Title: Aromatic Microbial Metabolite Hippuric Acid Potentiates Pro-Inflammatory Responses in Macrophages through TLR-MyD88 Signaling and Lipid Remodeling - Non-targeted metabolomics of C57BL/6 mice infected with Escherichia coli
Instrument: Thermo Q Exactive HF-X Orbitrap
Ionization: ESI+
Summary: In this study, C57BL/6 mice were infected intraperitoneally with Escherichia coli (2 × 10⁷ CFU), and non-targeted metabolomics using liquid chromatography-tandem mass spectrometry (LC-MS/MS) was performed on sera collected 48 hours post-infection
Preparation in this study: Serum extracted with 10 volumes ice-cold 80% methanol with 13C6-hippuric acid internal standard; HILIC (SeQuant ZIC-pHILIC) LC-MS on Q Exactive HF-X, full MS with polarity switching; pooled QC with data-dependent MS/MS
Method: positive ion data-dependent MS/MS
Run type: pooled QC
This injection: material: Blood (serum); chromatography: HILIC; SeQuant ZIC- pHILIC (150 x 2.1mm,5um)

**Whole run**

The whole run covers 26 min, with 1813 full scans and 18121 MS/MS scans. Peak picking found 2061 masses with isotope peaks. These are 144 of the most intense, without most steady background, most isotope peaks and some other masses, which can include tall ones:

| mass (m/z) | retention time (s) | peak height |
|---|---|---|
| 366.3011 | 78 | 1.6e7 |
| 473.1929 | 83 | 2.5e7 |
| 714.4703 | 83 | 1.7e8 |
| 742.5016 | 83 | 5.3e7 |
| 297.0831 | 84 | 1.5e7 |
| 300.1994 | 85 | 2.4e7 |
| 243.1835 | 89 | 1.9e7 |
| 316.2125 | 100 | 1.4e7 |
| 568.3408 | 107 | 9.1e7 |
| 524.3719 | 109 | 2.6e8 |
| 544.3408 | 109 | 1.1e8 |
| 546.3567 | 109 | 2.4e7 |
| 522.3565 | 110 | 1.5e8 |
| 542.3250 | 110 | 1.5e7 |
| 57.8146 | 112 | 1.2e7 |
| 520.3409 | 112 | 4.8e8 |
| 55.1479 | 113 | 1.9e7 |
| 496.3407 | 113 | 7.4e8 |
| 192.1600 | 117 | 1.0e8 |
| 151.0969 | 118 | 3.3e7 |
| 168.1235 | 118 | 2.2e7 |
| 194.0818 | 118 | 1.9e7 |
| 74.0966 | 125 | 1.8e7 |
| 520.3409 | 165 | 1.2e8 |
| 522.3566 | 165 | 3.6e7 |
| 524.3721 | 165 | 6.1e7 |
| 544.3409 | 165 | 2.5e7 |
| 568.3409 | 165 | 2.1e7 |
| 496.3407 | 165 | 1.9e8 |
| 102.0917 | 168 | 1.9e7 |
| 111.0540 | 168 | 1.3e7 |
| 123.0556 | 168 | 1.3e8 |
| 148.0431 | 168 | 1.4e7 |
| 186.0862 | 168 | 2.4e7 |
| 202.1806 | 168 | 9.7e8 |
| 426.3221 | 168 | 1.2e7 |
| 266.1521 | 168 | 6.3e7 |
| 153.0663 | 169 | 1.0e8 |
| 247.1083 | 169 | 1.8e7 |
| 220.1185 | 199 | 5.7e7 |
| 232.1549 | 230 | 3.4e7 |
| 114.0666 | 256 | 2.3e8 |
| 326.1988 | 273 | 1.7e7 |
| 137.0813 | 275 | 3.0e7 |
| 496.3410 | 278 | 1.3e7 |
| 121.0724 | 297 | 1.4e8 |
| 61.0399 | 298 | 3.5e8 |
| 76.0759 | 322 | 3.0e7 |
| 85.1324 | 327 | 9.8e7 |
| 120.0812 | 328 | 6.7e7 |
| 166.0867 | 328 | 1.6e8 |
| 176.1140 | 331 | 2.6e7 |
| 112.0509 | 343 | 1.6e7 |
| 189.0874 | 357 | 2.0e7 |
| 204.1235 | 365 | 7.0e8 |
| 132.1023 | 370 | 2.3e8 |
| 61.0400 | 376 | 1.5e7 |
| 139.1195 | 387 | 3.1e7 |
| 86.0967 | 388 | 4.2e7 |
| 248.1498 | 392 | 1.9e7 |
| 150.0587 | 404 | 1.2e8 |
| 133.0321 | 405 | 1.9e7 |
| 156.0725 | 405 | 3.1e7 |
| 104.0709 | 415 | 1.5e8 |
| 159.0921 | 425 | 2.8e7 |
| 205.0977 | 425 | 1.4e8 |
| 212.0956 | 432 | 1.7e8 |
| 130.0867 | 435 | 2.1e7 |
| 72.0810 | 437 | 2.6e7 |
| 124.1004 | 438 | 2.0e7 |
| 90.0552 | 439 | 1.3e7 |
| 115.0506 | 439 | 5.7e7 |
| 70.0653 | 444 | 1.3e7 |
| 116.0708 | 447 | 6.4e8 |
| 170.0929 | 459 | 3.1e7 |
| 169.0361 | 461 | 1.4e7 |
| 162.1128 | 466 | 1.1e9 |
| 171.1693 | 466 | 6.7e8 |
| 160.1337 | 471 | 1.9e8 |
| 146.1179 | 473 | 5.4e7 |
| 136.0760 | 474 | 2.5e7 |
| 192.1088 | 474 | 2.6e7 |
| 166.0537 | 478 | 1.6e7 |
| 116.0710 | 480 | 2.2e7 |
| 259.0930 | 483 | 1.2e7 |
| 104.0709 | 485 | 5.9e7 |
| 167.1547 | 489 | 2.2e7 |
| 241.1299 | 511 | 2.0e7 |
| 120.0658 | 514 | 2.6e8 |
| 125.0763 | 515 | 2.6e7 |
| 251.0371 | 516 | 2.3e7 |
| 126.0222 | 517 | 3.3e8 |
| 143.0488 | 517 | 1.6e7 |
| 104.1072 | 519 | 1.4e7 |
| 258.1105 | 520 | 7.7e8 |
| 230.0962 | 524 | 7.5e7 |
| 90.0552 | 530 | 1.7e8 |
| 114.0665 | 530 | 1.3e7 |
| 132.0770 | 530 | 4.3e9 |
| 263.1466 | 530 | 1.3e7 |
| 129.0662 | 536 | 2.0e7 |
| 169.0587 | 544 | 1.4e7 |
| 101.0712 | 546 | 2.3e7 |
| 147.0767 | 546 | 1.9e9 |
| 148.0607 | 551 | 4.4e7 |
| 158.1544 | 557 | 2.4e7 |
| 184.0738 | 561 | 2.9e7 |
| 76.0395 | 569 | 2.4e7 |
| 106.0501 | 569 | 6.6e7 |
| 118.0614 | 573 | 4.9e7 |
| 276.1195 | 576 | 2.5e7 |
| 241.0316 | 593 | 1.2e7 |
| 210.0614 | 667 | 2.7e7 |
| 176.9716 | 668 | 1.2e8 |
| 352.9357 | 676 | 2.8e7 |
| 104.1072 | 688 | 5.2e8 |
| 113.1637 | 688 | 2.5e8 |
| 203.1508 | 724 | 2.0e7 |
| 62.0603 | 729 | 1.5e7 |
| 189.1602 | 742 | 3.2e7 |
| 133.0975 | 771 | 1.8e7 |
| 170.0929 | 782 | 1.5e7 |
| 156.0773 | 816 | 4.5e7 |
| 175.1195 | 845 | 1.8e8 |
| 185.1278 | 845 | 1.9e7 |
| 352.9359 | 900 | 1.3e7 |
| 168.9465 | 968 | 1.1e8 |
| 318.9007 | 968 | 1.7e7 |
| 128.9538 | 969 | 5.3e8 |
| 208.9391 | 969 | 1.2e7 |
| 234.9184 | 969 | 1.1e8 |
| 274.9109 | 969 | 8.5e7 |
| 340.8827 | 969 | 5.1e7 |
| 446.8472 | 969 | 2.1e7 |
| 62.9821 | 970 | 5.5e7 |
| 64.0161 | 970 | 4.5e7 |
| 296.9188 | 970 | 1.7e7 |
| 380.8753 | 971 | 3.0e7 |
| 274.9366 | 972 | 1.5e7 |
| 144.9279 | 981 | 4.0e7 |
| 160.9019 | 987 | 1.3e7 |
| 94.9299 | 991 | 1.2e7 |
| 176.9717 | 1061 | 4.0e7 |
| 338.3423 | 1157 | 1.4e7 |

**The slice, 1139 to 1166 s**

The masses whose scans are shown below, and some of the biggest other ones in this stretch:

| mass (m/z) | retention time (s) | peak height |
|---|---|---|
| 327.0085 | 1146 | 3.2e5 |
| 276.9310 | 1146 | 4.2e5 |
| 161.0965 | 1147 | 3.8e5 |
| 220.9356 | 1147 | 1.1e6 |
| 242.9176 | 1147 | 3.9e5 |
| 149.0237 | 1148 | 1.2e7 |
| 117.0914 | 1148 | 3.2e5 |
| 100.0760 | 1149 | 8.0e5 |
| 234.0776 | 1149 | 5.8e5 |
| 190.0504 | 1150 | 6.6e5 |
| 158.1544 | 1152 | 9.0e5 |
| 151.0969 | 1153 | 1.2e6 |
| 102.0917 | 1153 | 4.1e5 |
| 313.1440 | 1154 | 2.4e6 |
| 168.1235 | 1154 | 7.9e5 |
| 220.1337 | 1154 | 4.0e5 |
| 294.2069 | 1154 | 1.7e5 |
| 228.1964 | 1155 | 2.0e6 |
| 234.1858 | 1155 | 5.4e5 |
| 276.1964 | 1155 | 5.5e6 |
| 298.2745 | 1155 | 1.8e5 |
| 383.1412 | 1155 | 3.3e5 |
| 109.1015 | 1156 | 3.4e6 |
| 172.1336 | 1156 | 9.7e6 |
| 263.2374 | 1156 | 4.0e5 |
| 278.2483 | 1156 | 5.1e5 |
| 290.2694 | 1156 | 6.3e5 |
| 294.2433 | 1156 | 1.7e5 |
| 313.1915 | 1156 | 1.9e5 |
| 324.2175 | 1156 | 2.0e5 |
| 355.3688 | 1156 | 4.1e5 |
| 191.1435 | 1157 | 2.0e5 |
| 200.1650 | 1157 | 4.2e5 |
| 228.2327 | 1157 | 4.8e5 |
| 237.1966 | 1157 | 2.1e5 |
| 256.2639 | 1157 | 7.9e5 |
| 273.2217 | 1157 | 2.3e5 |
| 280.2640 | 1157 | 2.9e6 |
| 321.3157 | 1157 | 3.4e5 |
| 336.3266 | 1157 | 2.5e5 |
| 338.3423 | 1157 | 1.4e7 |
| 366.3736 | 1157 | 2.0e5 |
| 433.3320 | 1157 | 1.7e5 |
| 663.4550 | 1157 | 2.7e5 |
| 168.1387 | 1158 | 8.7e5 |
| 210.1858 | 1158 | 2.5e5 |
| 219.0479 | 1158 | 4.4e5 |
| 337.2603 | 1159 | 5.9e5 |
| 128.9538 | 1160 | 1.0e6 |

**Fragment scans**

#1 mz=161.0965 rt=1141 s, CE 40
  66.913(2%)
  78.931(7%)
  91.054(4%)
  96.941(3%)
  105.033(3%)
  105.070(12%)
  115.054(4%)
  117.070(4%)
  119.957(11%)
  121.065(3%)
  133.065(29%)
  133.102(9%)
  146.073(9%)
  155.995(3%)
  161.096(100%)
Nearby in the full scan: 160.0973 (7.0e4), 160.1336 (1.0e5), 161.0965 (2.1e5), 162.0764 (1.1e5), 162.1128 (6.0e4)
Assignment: Tentative composition C11H13O+. May be an in-source fragment.
Peak formulas, by exact mass:
- 161.096 = precursor
- 146.073 = C10H10O+•
- 133.102 = C10H13+
- 133.065 = C9H9O+
- 121.065 = C8H9O+
- 117.070 = C9H9+
- 115.054 = C9H7+
- 105.070 = C8H9+
- 105.033 = C7H5O+
- 91.054 = C7H7+

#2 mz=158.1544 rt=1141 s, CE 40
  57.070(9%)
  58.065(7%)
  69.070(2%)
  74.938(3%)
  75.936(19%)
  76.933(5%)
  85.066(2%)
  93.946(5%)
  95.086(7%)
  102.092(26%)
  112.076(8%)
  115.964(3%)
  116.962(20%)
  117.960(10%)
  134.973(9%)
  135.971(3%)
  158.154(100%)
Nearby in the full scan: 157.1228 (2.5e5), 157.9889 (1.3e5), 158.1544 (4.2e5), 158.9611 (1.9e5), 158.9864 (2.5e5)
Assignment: Tentative composition C9H20NO+.

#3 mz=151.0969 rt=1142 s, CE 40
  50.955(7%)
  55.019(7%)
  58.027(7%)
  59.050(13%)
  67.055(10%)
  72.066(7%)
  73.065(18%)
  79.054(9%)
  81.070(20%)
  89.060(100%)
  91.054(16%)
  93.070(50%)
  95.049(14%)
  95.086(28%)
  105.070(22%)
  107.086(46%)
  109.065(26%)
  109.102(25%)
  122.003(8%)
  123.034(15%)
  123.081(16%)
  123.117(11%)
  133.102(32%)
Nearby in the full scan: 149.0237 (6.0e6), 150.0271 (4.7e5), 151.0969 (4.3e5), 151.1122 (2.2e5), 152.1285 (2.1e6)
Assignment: Tentatively Triethylene glycol, OCCOCCOCCO or a related isomer (C6H14O4, [M+H]+).

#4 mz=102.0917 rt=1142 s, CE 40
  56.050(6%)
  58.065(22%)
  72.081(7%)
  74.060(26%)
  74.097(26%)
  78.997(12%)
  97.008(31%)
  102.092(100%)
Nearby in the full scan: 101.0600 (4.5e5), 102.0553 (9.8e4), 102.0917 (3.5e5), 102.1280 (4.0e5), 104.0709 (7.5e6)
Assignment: The ion is C5H12NO+. The spectrum may be mixed.
Peak formulas, by exact mass:
- 102.092 = precursor
- 74.097 = C4H12N+
- 74.060 = C3H8NO+
- 72.081 = C4H10N+
- 58.065 = C3H8N+
- 56.050 = C3H6N+

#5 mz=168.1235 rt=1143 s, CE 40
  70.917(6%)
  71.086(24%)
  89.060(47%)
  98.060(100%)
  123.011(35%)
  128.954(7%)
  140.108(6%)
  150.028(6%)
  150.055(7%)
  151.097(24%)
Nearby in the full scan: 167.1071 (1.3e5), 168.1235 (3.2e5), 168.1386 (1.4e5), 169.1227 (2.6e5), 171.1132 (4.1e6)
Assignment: The ion is C6H18NO4+.
Peak formulas, by exact mass:
- 151.097 = C6H15O4+
- 89.060 = C4H9O2+
- 71.086 = C5H11+

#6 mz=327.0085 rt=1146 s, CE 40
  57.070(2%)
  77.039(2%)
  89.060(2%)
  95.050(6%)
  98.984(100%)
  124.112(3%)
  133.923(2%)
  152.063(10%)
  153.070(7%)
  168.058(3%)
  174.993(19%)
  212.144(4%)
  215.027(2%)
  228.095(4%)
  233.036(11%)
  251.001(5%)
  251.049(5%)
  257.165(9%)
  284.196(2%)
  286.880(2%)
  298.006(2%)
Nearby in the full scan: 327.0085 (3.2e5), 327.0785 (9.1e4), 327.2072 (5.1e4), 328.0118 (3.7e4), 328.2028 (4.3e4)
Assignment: Tentative composition C9H19Cl3O4P+. Class: Organic phosphoric acids and derivatives.
Peak formulas, by exact mass:
- 95.050 = C6H7O+

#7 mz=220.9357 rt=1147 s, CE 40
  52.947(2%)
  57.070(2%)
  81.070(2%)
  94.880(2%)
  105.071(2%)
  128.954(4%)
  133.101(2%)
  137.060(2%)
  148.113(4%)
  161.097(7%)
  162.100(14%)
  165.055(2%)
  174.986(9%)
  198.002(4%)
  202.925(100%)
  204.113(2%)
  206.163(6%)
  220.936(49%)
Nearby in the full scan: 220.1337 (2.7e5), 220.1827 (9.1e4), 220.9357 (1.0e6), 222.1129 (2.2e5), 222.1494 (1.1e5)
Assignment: Likely inorganic or metal-containing ion.

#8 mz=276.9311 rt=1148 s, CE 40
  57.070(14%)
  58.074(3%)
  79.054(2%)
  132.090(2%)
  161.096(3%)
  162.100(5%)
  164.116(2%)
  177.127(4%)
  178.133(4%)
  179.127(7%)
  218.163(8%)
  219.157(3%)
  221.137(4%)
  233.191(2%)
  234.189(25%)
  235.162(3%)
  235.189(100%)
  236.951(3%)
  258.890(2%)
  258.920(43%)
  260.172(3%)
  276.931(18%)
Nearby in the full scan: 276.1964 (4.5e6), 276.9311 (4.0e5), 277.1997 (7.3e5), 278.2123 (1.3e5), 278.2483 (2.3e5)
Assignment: Likely inorganic or metal-containing ion. A better scan would help confirm this. The spectrum may be mixed.

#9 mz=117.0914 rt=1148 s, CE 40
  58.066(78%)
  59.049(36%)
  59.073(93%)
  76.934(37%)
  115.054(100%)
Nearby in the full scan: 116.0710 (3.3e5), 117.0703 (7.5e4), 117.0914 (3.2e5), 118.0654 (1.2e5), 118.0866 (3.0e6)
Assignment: Tentative composition C6H13O2+. May be an in-source fragment. Some main peaks are unassigned, so the spectrum may be mixed.

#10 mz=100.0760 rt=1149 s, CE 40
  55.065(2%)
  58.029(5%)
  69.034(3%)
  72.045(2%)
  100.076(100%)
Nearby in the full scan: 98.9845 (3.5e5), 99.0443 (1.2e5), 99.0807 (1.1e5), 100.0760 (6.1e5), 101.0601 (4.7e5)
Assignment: The ion is C5H10NO+.
Peak formulas, by exact mass:
- 100.076 = precursor
- 72.045 = C3H6NO+
- 69.034 = C4H5O+
- 58.029 = C2H4NO+
Structure candidates, most likely first:
- N-methylcyclopropanecarboxamide, CNC(=O)C1CC1 as [M+H]+ (0.08)
- Methyl 4-aminobutyrate, COC(=O)CCCN as [M+H-H2O]+ (0.06)
- 1-propan-2-ylaziridin-2-one, CC(C)N1CC1=O as [M+H]+ (0.05)
- not listed (0.81)

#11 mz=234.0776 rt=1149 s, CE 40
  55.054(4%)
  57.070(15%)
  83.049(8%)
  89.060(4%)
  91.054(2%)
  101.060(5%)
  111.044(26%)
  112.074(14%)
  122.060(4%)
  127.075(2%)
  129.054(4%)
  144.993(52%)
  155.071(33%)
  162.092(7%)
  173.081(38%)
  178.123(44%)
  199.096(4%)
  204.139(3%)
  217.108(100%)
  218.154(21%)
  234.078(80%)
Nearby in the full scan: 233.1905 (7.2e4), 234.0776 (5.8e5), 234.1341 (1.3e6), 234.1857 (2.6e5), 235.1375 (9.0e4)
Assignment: Tentative composition C7H17NNaO4S+. The spectrum may be mixed.

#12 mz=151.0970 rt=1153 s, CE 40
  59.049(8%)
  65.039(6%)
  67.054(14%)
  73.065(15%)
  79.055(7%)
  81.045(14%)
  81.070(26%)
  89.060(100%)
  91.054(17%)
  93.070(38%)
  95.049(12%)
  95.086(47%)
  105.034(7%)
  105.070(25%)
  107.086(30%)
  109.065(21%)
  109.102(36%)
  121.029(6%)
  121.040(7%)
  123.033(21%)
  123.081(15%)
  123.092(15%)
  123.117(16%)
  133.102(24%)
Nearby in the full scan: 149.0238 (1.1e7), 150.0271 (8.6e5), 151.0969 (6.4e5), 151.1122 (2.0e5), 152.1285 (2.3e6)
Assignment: Tentatively Triethylene glycol, OCCOCCOCCO or a related isomer (C6H14O4, [M+H]+).

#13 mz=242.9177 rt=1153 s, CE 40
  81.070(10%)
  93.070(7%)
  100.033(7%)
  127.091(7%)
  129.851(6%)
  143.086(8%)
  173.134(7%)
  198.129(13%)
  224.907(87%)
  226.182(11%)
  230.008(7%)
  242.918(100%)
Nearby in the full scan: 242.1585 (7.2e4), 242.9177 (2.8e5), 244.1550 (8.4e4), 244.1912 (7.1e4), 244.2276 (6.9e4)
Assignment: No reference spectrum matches. Formula: undetermined. Mass differences fit H2O to 224.907.

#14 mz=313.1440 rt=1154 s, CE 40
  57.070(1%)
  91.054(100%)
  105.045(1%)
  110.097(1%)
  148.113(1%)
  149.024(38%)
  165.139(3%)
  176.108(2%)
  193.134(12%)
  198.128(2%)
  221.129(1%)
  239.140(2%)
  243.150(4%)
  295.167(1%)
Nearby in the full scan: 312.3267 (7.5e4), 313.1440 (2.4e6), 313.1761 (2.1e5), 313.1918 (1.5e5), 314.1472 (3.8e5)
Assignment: [M+H]+ of C19H20O4; probably Benzyl butyl phthalate, CCCCOC(=O)c1ccccc1C(=O)OCc1ccccc1 or a near isomer. Class: Benzene and substituted derivatives.
Peak formulas, by exact mass:
- 149.024 = C8H5O3+
- 91.054 = C7H7+

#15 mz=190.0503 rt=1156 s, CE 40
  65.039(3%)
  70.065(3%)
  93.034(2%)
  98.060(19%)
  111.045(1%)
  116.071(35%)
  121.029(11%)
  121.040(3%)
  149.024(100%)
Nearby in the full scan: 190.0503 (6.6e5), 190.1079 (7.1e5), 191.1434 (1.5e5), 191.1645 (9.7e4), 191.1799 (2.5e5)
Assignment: Tentative composition C10H8NO3+. The spectrum may be mixed.
Peak formulas, by exact mass:
- 149.024 = C8H5O3+
- 121.029 = C7H5O2+

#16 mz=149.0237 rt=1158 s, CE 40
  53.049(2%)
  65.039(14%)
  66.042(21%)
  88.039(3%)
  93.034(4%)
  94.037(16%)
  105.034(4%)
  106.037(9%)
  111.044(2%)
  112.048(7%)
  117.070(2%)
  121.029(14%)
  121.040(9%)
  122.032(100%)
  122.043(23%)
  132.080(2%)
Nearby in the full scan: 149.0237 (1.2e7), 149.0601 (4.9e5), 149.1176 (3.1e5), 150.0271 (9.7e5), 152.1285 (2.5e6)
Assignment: Tentative composition C8H5O3+. Some main peaks are unassigned, so the spectrum may be mixed.

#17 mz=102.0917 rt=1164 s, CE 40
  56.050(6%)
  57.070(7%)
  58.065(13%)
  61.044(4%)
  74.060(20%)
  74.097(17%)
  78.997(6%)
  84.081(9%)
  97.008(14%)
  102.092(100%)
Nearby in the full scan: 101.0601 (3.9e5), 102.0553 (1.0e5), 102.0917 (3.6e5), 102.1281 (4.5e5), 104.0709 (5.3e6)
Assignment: The ion is C5H12NO+.
Peak formulas, by exact mass:
- 102.092 = precursor
- 84.081 = C5H10N+
- 74.097 = C4H12N+
- 74.060 = C3H8NO+
- 58.065 = C3H8N+
- 57.070 = C4H9+
- 56.050 = C3H6N+

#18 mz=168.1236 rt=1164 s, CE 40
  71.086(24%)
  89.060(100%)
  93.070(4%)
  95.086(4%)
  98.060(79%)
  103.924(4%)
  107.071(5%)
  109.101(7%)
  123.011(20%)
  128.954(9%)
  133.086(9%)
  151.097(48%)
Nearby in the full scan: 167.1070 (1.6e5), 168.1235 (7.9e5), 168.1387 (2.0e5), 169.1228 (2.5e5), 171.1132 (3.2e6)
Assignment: The ion is C6H18NO4+.
Peak formulas, by exact mass:
- 151.097 = C6H15O4+
- 133.086 = C6H13O3+
- 107.071 = C4H11O3+
- 89.060 = C4H9O2+
- 71.086 = C5H11+

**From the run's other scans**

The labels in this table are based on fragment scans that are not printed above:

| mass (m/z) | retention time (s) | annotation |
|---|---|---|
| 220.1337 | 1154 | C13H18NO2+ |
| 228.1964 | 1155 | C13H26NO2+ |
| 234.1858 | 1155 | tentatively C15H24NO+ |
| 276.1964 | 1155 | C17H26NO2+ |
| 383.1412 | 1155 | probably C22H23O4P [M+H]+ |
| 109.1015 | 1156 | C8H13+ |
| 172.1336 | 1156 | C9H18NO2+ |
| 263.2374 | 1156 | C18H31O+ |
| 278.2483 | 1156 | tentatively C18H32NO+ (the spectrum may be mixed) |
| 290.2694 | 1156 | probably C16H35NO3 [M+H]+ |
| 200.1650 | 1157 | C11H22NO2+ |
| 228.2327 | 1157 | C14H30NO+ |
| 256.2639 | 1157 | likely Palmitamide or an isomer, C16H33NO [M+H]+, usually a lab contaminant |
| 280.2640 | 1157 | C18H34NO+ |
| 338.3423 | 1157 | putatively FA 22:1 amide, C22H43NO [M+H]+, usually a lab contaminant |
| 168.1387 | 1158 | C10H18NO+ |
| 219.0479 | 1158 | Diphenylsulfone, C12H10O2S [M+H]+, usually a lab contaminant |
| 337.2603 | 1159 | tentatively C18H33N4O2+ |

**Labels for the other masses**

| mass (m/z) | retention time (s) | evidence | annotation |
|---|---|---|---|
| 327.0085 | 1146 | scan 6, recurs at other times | tentatively C9H19Cl3O4P+ (perhaps background, or a peak's tail) |
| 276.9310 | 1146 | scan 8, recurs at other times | probably an inorganic or metal-containing ion (perhaps background, or a peak's tail) |
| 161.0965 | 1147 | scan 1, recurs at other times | tentatively C11H13O+ (perhaps background, or a peak's tail) |
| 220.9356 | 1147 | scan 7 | probably an inorganic or metal-containing ion |
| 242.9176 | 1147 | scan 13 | unknown |
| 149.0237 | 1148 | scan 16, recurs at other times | tentatively C8H5O3+ (the spectrum may be mixed) (perhaps background, or a peak's tail) |
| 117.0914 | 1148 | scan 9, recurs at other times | tentatively C6H13O2+ (the spectrum may be mixed) (perhaps background, or a peak's tail) |
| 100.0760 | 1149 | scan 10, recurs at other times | C5H10NO+ (perhaps background, or a peak's tail) |
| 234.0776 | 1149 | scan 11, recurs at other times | tentatively C7H17NNaO4S+ (the spectrum may be mixed) (perhaps background, or a peak's tail) |
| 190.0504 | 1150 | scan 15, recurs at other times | tentatively C10H8NO3+ (the spectrum may be mixed) (perhaps background, or a peak's tail) |
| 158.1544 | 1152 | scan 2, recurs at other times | tentatively C9H20NO+ (perhaps background, or a peak's tail) |
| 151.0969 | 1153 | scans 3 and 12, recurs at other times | tentatively Triethylene glycol or an isomer, C6H14O4 [M+H]+, usually a lab contaminant (perhaps background, or a peak's tail) |
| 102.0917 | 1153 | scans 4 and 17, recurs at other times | C5H12NO+ (the spectrum may be mixed) (perhaps background, or a peak's tail) |
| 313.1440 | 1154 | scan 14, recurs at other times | likely Benzyl butyl phthalate or an isomer, C19H20O4 [M+H]+, usually a lab contaminant (perhaps background, or a peak's tail) |
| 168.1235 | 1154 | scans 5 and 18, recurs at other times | C6H18NO4+ (perhaps background, or a peak's tail) |
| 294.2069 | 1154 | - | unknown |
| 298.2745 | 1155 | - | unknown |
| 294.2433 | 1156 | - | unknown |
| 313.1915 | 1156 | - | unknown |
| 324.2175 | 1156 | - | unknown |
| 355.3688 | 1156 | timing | probably [M+NH4]+ of the molecule that gives 338.3423 (putatively FA 22:1 amide), usually a lab contaminant |
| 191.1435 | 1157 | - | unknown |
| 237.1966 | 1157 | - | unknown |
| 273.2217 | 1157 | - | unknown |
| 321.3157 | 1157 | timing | probably [M+H-NH3]+ of the molecule that gives 338.3423 (putatively FA 22:1 amide), usually a lab contaminant |
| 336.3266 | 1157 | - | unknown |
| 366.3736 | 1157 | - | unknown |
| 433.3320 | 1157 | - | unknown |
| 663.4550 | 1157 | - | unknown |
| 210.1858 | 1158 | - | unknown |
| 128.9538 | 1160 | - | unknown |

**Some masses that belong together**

- At 1157 s, 3 masses probably come from one molecule, putatively FA 22:1 amide (C22H43NO), usually a lab contaminant: 338.3423 [M+H]+, 355.3688 [M+NH4]+ and 321.3157 [M+H-NH3]+.